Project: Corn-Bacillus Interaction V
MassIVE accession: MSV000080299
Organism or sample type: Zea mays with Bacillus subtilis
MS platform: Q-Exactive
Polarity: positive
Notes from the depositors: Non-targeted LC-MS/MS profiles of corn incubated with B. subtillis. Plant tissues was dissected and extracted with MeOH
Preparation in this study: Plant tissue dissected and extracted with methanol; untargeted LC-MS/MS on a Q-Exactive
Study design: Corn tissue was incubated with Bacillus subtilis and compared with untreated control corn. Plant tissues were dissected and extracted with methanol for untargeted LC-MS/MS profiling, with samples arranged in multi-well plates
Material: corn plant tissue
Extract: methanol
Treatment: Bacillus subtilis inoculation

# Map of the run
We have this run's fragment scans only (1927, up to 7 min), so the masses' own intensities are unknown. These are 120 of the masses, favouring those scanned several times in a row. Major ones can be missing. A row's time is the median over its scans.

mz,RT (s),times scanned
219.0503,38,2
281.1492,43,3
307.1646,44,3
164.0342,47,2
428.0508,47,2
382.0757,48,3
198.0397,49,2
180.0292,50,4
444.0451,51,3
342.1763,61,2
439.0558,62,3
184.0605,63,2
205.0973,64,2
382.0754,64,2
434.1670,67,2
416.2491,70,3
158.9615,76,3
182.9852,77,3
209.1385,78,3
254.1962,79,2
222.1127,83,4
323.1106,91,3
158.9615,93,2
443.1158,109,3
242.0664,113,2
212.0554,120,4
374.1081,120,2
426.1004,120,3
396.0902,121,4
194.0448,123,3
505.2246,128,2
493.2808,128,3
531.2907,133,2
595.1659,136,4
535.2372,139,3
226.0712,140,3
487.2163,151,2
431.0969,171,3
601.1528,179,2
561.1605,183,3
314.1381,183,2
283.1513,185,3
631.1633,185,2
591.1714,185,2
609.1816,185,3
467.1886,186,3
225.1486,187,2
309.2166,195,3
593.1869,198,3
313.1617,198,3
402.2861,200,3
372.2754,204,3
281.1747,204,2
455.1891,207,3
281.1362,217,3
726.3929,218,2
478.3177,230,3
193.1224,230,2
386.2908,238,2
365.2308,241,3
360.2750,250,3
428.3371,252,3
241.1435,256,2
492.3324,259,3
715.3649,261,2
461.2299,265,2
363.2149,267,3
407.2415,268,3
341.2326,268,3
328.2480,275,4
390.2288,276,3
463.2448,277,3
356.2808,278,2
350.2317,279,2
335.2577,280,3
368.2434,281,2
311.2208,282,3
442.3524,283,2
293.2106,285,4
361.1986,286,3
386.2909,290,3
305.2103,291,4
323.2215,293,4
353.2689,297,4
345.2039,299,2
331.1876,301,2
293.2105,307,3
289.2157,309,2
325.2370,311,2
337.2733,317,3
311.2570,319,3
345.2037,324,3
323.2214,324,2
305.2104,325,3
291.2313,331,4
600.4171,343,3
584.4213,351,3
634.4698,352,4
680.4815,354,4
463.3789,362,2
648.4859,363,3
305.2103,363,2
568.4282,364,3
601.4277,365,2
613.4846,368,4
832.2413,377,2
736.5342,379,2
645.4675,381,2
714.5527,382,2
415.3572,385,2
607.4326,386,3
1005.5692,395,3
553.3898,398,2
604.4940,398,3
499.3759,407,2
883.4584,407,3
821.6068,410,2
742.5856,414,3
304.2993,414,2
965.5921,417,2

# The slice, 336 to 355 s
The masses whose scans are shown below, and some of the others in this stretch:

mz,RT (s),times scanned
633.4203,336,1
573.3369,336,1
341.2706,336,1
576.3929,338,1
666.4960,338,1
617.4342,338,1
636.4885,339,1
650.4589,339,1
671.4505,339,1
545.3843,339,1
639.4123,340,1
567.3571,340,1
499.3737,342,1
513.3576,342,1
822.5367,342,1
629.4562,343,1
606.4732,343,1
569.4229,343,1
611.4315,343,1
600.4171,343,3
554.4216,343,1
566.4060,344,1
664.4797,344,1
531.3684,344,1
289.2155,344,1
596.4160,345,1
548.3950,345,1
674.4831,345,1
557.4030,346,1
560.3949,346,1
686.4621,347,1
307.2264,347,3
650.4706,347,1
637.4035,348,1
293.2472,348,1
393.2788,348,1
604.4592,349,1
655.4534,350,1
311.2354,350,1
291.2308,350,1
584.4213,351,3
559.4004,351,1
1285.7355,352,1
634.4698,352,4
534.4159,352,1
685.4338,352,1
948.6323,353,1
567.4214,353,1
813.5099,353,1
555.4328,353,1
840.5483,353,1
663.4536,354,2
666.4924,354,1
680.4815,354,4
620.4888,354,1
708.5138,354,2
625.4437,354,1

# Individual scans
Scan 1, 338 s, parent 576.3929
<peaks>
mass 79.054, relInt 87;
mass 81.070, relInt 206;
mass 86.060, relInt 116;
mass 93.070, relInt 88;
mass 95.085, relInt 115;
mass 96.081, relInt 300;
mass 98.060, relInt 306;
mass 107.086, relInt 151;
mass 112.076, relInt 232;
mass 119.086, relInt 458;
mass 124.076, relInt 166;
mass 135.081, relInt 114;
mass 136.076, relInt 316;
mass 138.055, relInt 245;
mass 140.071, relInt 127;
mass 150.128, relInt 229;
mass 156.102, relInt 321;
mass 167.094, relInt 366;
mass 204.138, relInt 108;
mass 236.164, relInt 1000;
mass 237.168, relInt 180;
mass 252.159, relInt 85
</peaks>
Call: By mass alone: 150.128 C10H16N+, 140.071 C7H10NO2+, 119.086 C9H11+, 107.086 C8H11+, 96.081 C6H10N+, 95.085 C7H11+, 93.070 C7H9+, 86.060 C4H8NO+, 81.070 C6H9+, 79.054 C6H7+. Tentative formulas, best first: C30H58NO7S+ 0.12. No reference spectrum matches.

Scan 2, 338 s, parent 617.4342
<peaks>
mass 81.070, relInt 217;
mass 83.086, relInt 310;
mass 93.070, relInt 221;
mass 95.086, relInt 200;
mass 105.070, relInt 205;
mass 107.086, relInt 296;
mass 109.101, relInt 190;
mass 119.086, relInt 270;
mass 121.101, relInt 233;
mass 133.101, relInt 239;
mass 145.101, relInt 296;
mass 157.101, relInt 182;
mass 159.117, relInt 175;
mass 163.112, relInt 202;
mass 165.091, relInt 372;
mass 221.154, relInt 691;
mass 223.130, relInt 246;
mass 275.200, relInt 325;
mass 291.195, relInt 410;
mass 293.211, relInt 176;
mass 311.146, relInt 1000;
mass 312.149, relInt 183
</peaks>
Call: By mass alone: 159.117 C12H15+, 157.101 C12H13+, 145.101 C11H13+, 119.086 C9H11+, 109.101 C8H13+, 107.086 C8H11+, 105.070 C8H9+, 95.086 C7H11+, 93.070 C7H9+, 83.086 C6H11+, 81.070 C6H9+. Formula: undetermined. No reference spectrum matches.

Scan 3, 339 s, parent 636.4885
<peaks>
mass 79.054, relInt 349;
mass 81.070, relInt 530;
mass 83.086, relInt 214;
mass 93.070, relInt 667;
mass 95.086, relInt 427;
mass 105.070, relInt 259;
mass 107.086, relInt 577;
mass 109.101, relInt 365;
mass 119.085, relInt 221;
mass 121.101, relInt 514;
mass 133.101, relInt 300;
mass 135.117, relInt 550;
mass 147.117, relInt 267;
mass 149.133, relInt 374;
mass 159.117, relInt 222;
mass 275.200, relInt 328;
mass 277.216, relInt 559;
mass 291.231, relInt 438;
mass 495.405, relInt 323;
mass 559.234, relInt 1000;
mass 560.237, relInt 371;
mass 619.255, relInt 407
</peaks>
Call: Ion formula probably C37H66NO7+.
Peak assignments: 495.405 = C30H55O5+ | 291.231 = C19H31O2+ | 277.216 = C18H29O2+ | 275.200 = C18H27O2+ | 159.117 = C12H15+ | 149.133 = C11H17+ | 147.117 = C11H15+ | 135.117 = C10H15+ | 119.085 = C9H11+ | 109.101 = C8H13+ | 107.086 = C8H11+ | 105.070 = C8H9+ | 95.086 = C7H11+ | 93.070 = C7H9+ | 83.086 = C6H11+ | 81.070 = C6H9+ | 79.054 = C6H7+

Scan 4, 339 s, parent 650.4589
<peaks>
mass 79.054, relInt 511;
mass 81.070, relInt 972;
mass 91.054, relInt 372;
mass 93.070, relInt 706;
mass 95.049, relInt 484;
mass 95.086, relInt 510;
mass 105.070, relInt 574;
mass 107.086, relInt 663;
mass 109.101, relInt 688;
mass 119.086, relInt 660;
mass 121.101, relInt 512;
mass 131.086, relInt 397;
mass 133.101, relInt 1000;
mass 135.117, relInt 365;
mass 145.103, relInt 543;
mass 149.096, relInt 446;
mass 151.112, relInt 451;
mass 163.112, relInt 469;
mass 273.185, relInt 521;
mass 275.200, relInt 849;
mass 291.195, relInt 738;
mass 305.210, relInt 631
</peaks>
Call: Ion formula probably C37H64NO8+.
Peak assignments: 305.210 = C19H29O3+ | 291.195 = C18H27O3+ | 275.200 = C18H27O2+ | 273.185 = C18H25O2+ | 163.112 = C11H15O+ | 151.112 = C10H15O+ | 149.096 = C10H13O+ | 135.117 = C10H15+ | 131.086 = C10H11+ | 119.086 = C9H11+ | 109.101 = C8H13+ | 107.086 = C8H11+ | 105.070 = C8H9+ | 95.086 = C7H11+ | 95.049 = C6H7O+ | 93.070 = C7H9+ | 91.054 = C7H7+ | 81.070 = C6H9+ | 79.054 = C6H7+

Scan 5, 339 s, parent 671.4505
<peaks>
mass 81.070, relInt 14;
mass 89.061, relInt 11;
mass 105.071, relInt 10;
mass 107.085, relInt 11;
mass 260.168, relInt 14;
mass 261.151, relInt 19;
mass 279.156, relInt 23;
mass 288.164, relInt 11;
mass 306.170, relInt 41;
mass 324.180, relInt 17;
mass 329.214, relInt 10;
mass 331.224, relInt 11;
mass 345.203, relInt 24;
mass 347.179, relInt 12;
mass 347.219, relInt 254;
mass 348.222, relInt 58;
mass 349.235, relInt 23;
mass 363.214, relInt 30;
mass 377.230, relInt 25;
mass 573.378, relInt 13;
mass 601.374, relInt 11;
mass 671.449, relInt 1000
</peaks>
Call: By mass alone: 81.070 C6H9+. Tentative formulas, best first: C32H69N2O8P2+ 0.08. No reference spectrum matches.

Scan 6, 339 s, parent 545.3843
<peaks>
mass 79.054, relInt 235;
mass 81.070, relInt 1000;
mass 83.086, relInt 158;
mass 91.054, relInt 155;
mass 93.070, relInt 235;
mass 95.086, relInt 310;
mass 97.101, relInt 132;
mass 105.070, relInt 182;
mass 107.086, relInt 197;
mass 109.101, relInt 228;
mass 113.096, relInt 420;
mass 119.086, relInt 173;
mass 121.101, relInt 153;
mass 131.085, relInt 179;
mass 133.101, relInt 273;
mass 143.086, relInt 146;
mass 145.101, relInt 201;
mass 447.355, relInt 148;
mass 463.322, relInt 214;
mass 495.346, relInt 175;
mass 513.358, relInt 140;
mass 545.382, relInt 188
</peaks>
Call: Ion formula probably C31H54NaO6+. Another ion of the same compound would help confirm this.
Peak assignments: 545.382 = C31H54NaO6+ precursor | 513.358 = C30H50NaO5+ loss of CH4O | 145.101 = C11H13+ | 143.086 = C11H11+ | 131.085 = C10H11+ | 119.086 = C9H11+ | 113.096 = C7H13O+ | 109.101 = C8H13+ | 107.086 = C8H11+ | 105.070 = C8H9+ | 97.101 = C7H13+ | 95.086 = C7H11+ | 93.070 = C7H9+ | 91.054 = C7H7+ | 83.086 = C6H11+ | 81.070 = C6H9+ | 79.054 = C6H7+

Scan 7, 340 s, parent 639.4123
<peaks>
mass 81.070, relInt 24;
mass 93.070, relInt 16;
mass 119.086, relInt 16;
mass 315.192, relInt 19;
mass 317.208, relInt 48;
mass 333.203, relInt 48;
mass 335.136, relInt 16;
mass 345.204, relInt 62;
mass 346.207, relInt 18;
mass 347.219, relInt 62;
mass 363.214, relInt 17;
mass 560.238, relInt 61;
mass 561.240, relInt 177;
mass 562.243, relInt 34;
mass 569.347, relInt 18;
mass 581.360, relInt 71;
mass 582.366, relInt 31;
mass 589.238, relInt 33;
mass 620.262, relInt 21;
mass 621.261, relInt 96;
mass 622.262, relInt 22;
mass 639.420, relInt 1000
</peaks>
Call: By mass alone: 119.086 C9H11+, 93.070 C7H9+, 81.070 C6H9+. Formula: undetermined. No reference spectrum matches.

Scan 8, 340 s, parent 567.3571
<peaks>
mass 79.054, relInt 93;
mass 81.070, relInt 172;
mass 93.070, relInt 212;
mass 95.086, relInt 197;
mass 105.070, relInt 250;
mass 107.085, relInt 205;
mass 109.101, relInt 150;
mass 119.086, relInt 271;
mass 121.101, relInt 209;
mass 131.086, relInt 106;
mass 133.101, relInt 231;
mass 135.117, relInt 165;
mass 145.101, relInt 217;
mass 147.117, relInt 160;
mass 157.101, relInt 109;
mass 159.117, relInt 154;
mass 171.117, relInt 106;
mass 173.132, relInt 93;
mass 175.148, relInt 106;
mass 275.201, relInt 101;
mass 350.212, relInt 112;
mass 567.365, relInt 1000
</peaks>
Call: By mass alone: 173.132 C13H17+, 171.117 C13H15+, 159.117 C12H15+, 157.101 C12H13+, 147.117 C11H15+, 145.101 C11H13+, 135.117 C10H15+, 131.086 C10H11+, 119.086 C9H11+, 109.101 C8H13+, 107.085 C8H11+, 105.070 C8H9+, 95.086 C7H11+, 93.070 C7H9+, 81.070 C6H9+, 79.054 C6H7+. Tentative formulas, best first: C37H47N2O3+ 0.08. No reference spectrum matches.

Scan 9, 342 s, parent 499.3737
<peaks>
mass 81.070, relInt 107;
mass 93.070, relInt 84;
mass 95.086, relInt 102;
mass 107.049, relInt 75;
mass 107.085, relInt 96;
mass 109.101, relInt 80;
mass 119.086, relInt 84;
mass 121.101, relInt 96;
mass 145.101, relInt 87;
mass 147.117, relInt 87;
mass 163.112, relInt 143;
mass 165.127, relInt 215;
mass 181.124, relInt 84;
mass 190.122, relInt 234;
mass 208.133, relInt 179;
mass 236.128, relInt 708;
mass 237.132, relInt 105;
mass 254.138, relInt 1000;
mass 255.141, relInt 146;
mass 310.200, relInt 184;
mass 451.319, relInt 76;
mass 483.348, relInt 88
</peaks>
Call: Ion formula probably C27H51N2O6+. Another ion of the same compound would help confirm this.
Peak assignments: 451.319 = C25H43N2O5+ | 310.200 = C17H28NO4+ | 254.138 = C13H20NO4+ | 236.128 = C13H18NO3+ | 208.133 = C12H18NO2+ | 190.122 = C12H16NO+ | 165.127 = C11H17O+ | 163.112 = C11H15O+ | 147.117 = C11H15+ | 145.101 = C11H13+ | 119.086 = C9H11+ | 109.101 = C8H13+ | 107.085 = C8H11+ | 107.049 = C7H7O+ | 95.086 = C7H11+ | 93.070 = C7H9+ | 81.070 = C6H9+

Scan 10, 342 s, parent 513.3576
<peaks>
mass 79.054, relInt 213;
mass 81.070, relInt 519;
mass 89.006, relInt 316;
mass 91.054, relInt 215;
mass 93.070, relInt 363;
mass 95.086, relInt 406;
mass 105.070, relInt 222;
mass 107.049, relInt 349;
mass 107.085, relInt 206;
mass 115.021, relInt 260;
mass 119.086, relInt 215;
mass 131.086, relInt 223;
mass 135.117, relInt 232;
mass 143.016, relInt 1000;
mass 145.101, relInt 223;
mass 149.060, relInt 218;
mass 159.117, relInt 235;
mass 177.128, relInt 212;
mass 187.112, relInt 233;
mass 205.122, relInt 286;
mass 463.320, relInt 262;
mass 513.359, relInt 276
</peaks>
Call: The ion is C32H49O5+.
Peak assignments: 513.359 = C32H49O5+ precursor | 463.320 = C31H43O3+ | 205.122 = C13H17O2+ | 187.112 = C13H15O+ | 177.128 = C12H17O+ | 159.117 = C12H15+ | 149.060 = C9H9O2+ | 145.101 = C11H13+ | 135.117 = C10H15+ | 131.086 = C10H11+ | 119.086 = C9H11+ | 107.085 = C8H11+ | 107.049 = C7H7O+ | 105.070 = C8H9+ | 95.086 = C7H11+ | 93.070 = C7H9+ | 91.054 = C7H7+ | 81.070 = C6H9+ | 79.054 = C6H7+

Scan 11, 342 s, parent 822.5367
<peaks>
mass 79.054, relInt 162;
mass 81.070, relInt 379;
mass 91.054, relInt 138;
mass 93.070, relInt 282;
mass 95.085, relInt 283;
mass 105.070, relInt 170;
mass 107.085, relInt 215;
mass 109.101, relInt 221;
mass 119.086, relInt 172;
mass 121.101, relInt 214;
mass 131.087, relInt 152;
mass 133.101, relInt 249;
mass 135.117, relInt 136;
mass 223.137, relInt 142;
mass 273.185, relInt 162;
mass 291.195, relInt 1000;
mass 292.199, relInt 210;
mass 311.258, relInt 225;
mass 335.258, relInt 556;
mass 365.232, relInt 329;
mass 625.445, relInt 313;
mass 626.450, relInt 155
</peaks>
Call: Likely formula C45H72O12 ([M+NH4]+, ion C45H76NO12+).
Peak assignments: 625.445 = C39H61O6+ | 365.232 = C21H33O5+ | 335.258 = C21H35O3+ | 311.258 = C19H35O3+ | 291.195 = C18H27O3+ | 273.185 = C18H25O2+ | 223.137 = C16H17N+• | 135.117 = C10H15+ | 119.086 = C9H11+ | 109.101 = C8H13+ | 107.085 = C8H11+ | 105.070 = C8H9+ | 95.085 = C7H11+ | 93.070 = C7H9+ | 91.054 = C7H7+ | 81.070 = C6H9+ | 79.054 = C6H7+

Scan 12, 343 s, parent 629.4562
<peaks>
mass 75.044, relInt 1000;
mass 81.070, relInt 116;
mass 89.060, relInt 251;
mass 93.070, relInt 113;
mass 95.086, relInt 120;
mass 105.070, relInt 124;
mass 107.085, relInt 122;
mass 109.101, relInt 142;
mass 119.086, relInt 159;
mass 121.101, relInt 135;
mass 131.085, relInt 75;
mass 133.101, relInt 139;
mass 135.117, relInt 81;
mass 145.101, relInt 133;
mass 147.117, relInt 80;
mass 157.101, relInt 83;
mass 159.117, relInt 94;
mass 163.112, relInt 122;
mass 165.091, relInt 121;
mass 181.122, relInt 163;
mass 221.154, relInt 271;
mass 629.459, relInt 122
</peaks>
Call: Tentative formulas, best first: C42H61O4+ 0.59. Top candidate: [M+H]+ of C42H60O4. Assuming C42H61O4+: peaks explained: 221.154 C14H21O2+, 181.122 C11H17O2+, 165.091 C10H13O2+, 163.112 C11H15O+, 159.117 C12H15+, 157.101 C12H13+, 147.117 C11H15+, 145.101 C11H13+, 135.117 C10H15+, 131.085 C10H11+, 119.086 C9H11+, 109.101 C8H13+, 107.085 C8H11+, 105.070 C8H9+, 95.086 C7H11+, 93.070 C7H9+, 81.070 C6H9+, 75.044 C3H7O2+. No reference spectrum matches.

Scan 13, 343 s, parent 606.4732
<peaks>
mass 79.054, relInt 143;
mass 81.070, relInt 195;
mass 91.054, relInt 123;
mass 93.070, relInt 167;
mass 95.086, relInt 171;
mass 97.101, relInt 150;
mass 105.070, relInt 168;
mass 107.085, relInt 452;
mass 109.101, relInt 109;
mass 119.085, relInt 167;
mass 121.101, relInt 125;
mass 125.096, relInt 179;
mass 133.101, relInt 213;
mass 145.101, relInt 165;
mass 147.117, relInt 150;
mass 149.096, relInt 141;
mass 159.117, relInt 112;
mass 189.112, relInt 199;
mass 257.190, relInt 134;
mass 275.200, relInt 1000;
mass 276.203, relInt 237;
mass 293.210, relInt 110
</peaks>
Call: Tentative formulas, best first: C36H64NO6+ 0.80. Assuming C36H64NO6+: assigned product ions: 293.210 C18H29O3+, 275.200 C18H27O2+, 257.190 C18H25O+, 189.112 C9H17O4+, 159.117 C12H15+, 149.096 C10H13O+, 147.117 C11H15+, 145.101 C11H13+, 125.096 C8H13O+, 119.085 C9H11+, 109.101 C8H13+, 107.085 C8H11+, 105.070 C8H9+, 97.101 C7H13+, 95.086 C7H11+, 93.070 C7H9+, 91.054 C7H7+, 81.070 C6H9+, 79.054 C6H7+. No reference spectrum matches.

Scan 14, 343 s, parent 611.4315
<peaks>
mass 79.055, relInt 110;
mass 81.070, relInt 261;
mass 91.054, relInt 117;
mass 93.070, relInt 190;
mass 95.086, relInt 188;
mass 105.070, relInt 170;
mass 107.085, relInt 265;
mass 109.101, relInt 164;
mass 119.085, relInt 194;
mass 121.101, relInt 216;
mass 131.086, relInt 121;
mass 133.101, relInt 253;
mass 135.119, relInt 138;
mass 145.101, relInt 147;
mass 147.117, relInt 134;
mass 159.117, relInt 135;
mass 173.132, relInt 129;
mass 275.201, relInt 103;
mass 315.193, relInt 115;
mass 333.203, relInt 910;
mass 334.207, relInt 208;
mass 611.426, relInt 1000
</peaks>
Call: By mass alone: 173.132 C13H17+, 159.117 C12H15+, 147.117 C11H15+, 145.101 C11H13+, 131.086 C10H11+, 119.085 C9H11+, 109.101 C8H13+, 107.085 C8H11+, 105.070 C8H9+, 95.086 C7H11+, 93.070 C7H9+, 91.054 C7H7+, 81.070 C6H9+, 79.055 C6H7+. Formula: undetermined. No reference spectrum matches.

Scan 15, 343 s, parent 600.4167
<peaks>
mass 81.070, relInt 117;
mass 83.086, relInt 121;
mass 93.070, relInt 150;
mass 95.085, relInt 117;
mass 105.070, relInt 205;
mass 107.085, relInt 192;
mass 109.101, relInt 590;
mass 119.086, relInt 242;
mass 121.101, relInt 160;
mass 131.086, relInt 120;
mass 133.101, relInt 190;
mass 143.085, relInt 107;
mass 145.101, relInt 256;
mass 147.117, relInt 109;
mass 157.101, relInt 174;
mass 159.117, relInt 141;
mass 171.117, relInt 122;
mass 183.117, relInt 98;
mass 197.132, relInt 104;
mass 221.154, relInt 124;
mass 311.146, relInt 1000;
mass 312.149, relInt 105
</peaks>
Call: By mass alone: 171.117 C13H15+, 159.117 C12H15+, 157.101 C12H13+, 147.117 C11H15+, 145.101 C11H13+, 143.085 C11H11+, 131.086 C10H11+, 119.086 C9H11+, 109.101 C8H13+, 107.085 C8H11+, 105.070 C8H9+, 95.085 C7H11+, 93.070 C7H9+, 83.086 C6H11+, 81.070 C6H9+. Formula: undetermined. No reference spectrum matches.

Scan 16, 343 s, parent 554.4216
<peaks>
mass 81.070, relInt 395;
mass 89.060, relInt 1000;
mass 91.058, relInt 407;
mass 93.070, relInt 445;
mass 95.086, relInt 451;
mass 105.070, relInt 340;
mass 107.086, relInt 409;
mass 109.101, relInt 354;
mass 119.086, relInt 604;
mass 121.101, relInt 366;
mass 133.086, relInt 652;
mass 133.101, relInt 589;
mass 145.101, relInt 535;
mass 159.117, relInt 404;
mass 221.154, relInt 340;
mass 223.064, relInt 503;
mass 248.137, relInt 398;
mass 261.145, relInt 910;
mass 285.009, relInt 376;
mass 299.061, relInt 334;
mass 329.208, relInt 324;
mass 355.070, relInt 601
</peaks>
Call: Ion formula probably C35H56NO4+.
Peak assignments: 223.064 = C14H9NO2+• | 221.154 = C14H21O2+ | 159.117 = C12H15+ | 145.101 = C11H13+ | 119.086 = C9H11+ | 109.101 = C8H13+ | 107.086 = C8H11+ | 105.070 = C8H9+ | 95.086 = C7H11+ | 93.070 = C7H9+ | 81.070 = C6H9+

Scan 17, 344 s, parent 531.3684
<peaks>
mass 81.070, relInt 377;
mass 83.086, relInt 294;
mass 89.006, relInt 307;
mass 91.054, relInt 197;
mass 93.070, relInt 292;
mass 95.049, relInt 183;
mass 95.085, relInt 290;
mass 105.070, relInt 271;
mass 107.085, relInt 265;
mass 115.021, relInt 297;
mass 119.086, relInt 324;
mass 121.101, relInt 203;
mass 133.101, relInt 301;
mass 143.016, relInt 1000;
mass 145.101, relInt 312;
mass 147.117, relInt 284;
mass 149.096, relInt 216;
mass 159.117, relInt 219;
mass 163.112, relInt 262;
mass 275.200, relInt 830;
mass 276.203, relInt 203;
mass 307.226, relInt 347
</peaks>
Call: Ion formula probably C30H52NaO6+. This scan alone may not settle the call.
Peak assignments: 275.200 = C18H27O2+ | 163.112 = C11H15O+ | 159.117 = C12H15+ | 149.096 = C10H13O+ | 147.117 = C11H15+ | 145.101 = C11H13+ | 119.086 = C9H11+ | 107.085 = C8H11+ | 105.070 = C8H9+ | 95.085 = C7H11+ | 95.049 = C6H7O+ | 93.070 = C7H9+ | 91.054 = C7H7+ | 83.086 = C6H11+ | 81.070 = C6H9+

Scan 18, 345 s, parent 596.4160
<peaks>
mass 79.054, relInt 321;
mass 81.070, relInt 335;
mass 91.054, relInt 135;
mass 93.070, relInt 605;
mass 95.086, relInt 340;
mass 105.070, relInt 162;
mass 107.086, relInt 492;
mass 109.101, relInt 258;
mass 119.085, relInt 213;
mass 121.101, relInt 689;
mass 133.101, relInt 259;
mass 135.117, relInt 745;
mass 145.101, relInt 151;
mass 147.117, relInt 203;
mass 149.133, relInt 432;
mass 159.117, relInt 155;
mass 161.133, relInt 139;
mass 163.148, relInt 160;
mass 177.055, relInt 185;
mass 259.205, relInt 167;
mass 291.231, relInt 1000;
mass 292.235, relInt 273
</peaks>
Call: Tentative formulas, best first: C33H58NO8+ 0.57. Assuming C33H58NO8+: peaks explained: 291.231 C19H31O2+, 259.205 C18H27O+, 177.055 C10H9O3+, 163.148 C12H19+, 161.133 C12H17+, 159.117 C12H15+, 149.133 C11H17+, 147.117 C11H15+, 145.101 C11H13+, 135.117 C10H15+, 119.085 C9H11+, 109.101 C8H13+, 107.086 C8H11+, 105.070 C8H9+, 95.086 C7H11+, 93.070 C7H9+, 91.054 C7H7+, 81.070 C6H9+, 79.054 C6H7+. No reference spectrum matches.

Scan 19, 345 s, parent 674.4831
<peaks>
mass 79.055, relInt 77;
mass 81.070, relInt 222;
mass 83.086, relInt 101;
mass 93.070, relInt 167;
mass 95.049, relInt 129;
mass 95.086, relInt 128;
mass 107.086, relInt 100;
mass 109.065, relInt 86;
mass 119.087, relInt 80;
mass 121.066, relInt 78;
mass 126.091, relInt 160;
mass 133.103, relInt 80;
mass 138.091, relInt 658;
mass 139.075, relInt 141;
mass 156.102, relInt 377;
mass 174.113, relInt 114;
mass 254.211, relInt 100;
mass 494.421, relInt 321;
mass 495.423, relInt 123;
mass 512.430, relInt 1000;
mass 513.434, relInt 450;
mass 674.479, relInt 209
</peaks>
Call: Losses from the precursor: C6H10O5 to 512.430, C6H12O6 to 494.421. By mass alone: 156.102 C8H14NO2+, 107.086 C8H11+, 95.086 C7H11+, 93.070 C7H9+, 83.086 C6H11+, 81.070 C6H9+, 79.055 C6H7+. Formula: undetermined. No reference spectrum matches.

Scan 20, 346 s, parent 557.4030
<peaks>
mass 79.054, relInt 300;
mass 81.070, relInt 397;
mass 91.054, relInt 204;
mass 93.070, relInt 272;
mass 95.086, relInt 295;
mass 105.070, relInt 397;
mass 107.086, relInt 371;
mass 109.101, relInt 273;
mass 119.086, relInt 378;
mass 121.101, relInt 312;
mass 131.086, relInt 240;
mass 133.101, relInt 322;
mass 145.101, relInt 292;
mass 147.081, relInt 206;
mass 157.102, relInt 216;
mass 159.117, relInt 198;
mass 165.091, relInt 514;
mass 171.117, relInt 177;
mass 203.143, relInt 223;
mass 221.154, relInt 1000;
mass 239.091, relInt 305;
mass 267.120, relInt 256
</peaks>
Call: By mass alone: 171.117 C13H15+, 159.117 C12H15+, 157.102 C12H13+, 145.101 C11H13+, 131.086 C10H11+, 119.086 C9H11+, 109.101 C8H13+, 107.086 C8H11+, 105.070 C8H9+, 95.086 C7H11+, 93.070 C7H9+, 91.054 C7H7+, 81.070 C6H9+, 79.054 C6H7+. Tentative formulas, best first: C31H57O8+ 0.46; C35H57O3S+ 0.10. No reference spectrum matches.

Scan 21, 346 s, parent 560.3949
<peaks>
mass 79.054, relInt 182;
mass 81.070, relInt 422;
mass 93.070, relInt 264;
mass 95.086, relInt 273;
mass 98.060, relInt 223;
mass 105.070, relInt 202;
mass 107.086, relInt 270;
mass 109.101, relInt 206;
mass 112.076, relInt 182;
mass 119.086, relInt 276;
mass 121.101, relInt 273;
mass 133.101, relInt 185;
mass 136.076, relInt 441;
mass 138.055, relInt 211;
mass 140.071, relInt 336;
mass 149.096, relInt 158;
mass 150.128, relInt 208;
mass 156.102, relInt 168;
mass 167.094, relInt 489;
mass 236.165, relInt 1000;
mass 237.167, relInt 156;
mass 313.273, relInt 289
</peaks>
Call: Ion formula probably C31H55NNaO6+. Another ion of the same compound would help confirm this.
Peak assignments: 313.273 = C19H37O3+ | 236.165 = C14H22NO2+ | 167.094 = C9H13NO2+• | 156.102 = C8H14NO2+ | 150.128 = C10H16N+ | 149.096 = C10H13O+ | 140.071 = C7H10NO2+ | 138.055 = C7H8NO2+ | 136.076 = C8H10NO+ | 119.086 = C9H11+ | 112.076 = C6H10NO+ | 109.101 = C8H13+ | 107.086 = C8H11+ | 105.070 = C8H9+ | 98.060 = C5H8NO+ | 95.086 = C7H11+ | 93.070 = C7H9+ | 81.070 = C6H9+ | 79.054 = C6H7+

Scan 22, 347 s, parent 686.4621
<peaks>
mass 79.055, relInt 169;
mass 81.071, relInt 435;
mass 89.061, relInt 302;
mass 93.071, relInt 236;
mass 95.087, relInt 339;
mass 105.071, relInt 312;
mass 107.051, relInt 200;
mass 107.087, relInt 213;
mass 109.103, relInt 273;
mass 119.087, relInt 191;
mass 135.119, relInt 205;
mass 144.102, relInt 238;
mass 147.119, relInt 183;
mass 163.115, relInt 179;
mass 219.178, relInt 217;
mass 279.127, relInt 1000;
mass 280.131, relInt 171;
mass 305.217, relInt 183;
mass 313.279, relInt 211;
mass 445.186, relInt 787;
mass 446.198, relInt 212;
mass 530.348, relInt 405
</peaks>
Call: The ion is C40H64NO8+. This scan alone may not settle the call.

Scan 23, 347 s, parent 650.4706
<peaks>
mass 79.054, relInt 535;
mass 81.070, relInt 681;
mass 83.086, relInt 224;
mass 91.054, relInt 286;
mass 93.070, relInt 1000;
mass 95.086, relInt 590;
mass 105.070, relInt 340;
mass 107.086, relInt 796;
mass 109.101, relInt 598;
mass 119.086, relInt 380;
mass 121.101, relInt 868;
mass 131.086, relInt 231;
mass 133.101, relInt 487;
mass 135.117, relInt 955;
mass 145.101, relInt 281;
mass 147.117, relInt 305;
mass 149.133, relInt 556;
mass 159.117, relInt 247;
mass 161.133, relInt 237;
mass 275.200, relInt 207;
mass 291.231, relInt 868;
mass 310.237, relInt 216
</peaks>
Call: By mass alone: 161.133 C12H17+, 159.117 C12H15+, 149.133 C11H17+, 147.117 C11H15+, 145.101 C11H13+, 135.117 C10H15+, 131.086 C10H11+, 119.086 C9H11+, 109.101 C8H13+, 107.086 C8H11+, 105.070 C8H9+, 95.086 C7H11+, 93.070 C7H9+, 91.054 C7H7+, 83.086 C6H11+, 81.070 C6H9+, 79.054 C6H7+. Formula: undetermined. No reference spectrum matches.

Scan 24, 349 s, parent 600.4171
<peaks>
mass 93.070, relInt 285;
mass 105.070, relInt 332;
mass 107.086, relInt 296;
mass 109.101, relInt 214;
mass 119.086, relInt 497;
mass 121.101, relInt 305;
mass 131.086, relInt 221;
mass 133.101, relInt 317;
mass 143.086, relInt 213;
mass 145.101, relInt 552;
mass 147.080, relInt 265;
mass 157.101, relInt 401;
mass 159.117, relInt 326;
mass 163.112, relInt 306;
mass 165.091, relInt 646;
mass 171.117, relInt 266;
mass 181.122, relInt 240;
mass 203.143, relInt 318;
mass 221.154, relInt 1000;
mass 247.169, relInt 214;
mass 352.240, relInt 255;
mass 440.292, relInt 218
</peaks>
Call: By mass alone: 171.117 C13H15+, 159.117 C12H15+, 157.101 C12H13+, 145.101 C11H13+, 143.086 C11H11+, 131.086 C10H11+, 119.086 C9H11+, 109.101 C8H13+, 107.086 C8H11+, 105.070 C8H9+, 93.070 C7H9+. Tentative formulas, best first: C36H59NO4P+ 0.17. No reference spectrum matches.

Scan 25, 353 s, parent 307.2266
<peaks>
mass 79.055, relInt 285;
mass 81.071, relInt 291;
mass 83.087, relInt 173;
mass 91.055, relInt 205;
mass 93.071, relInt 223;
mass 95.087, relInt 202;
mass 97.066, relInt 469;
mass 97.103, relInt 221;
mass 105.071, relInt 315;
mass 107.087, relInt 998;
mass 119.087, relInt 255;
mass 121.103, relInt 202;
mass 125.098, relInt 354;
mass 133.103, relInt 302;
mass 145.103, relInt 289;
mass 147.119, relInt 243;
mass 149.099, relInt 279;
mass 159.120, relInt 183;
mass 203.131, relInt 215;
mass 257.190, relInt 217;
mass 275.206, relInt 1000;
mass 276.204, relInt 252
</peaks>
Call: Ion formula probably C19H31O3+. Another ion of the same compound would help confirm this. Much of the strong signal is not assigned to this ion.

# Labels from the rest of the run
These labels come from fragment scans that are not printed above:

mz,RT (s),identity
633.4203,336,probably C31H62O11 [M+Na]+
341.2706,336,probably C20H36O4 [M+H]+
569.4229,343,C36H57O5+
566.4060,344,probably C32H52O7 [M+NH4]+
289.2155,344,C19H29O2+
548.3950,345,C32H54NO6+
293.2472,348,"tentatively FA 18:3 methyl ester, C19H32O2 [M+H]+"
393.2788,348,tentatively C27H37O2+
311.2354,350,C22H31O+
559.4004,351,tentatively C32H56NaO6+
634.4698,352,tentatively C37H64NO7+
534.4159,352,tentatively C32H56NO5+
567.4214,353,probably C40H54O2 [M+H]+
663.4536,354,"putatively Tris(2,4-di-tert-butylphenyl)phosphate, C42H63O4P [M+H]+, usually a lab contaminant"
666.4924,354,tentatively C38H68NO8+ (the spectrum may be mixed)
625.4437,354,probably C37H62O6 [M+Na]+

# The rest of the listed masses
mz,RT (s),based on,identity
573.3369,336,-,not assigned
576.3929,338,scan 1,not assigned
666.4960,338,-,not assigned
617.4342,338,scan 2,not assigned
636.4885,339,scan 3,tentatively C37H66NO7+
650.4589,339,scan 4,tentatively C37H64NO8+
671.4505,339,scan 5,not assigned
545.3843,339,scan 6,tentatively C31H54NaO6+
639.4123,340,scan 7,not assigned
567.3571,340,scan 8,not assigned
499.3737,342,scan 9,tentatively C27H51N2O6+
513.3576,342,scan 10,C32H49O5+
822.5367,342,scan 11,probably C45H72O12 [M+NH4]+
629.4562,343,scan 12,not assigned
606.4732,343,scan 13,not assigned
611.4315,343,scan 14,not assigned
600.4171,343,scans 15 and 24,not assigned
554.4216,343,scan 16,tentatively C35H56NO4+
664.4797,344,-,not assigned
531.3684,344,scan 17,tentatively C30H52NaO6+
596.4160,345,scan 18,not assigned
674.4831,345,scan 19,not assigned
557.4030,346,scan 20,not assigned
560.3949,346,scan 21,tentatively C31H55NNaO6+
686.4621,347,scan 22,probably C40H64NO8+
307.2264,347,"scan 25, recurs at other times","tentatively C19H31O3+ (the spectrum may be mixed) (perhaps background, or a peak's tail)"
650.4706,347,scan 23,not assigned
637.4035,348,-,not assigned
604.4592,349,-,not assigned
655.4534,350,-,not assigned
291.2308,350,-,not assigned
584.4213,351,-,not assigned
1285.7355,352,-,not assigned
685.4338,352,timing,"probably [M+Na]+ of the molecule that gives 663.4536 (putatively Tris(2,4-di-tert-butylphenyl)phosphate), usually a lab contaminant"
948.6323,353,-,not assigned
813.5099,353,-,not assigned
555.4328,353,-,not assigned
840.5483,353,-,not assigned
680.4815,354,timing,"probably [M+NH4]+ of the molecule that gives 663.4536 (putatively Tris(2,4-di-tert-butylphenyl)phosphate), usually a lab contaminant"
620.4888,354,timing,probably [M+NH4]+ of the molecule that gives 625.4437 (C37H62O6)
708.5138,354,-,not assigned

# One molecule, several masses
- At 354 s, 3 masses probably come from one molecule, putatively Tris(2,4-di-tert-butylphenyl)phosphate (C42H63O4P), usually a lab contaminant: 663.4536 [M+H]+, 685.4338 [M+Na]+ and 680.4815 [M+NH4]+.
- At 354 s, 2 masses probably come from one molecule, C37H62O6: 625.4437 [M+Na]+ and 620.4888 [M+NH4]+.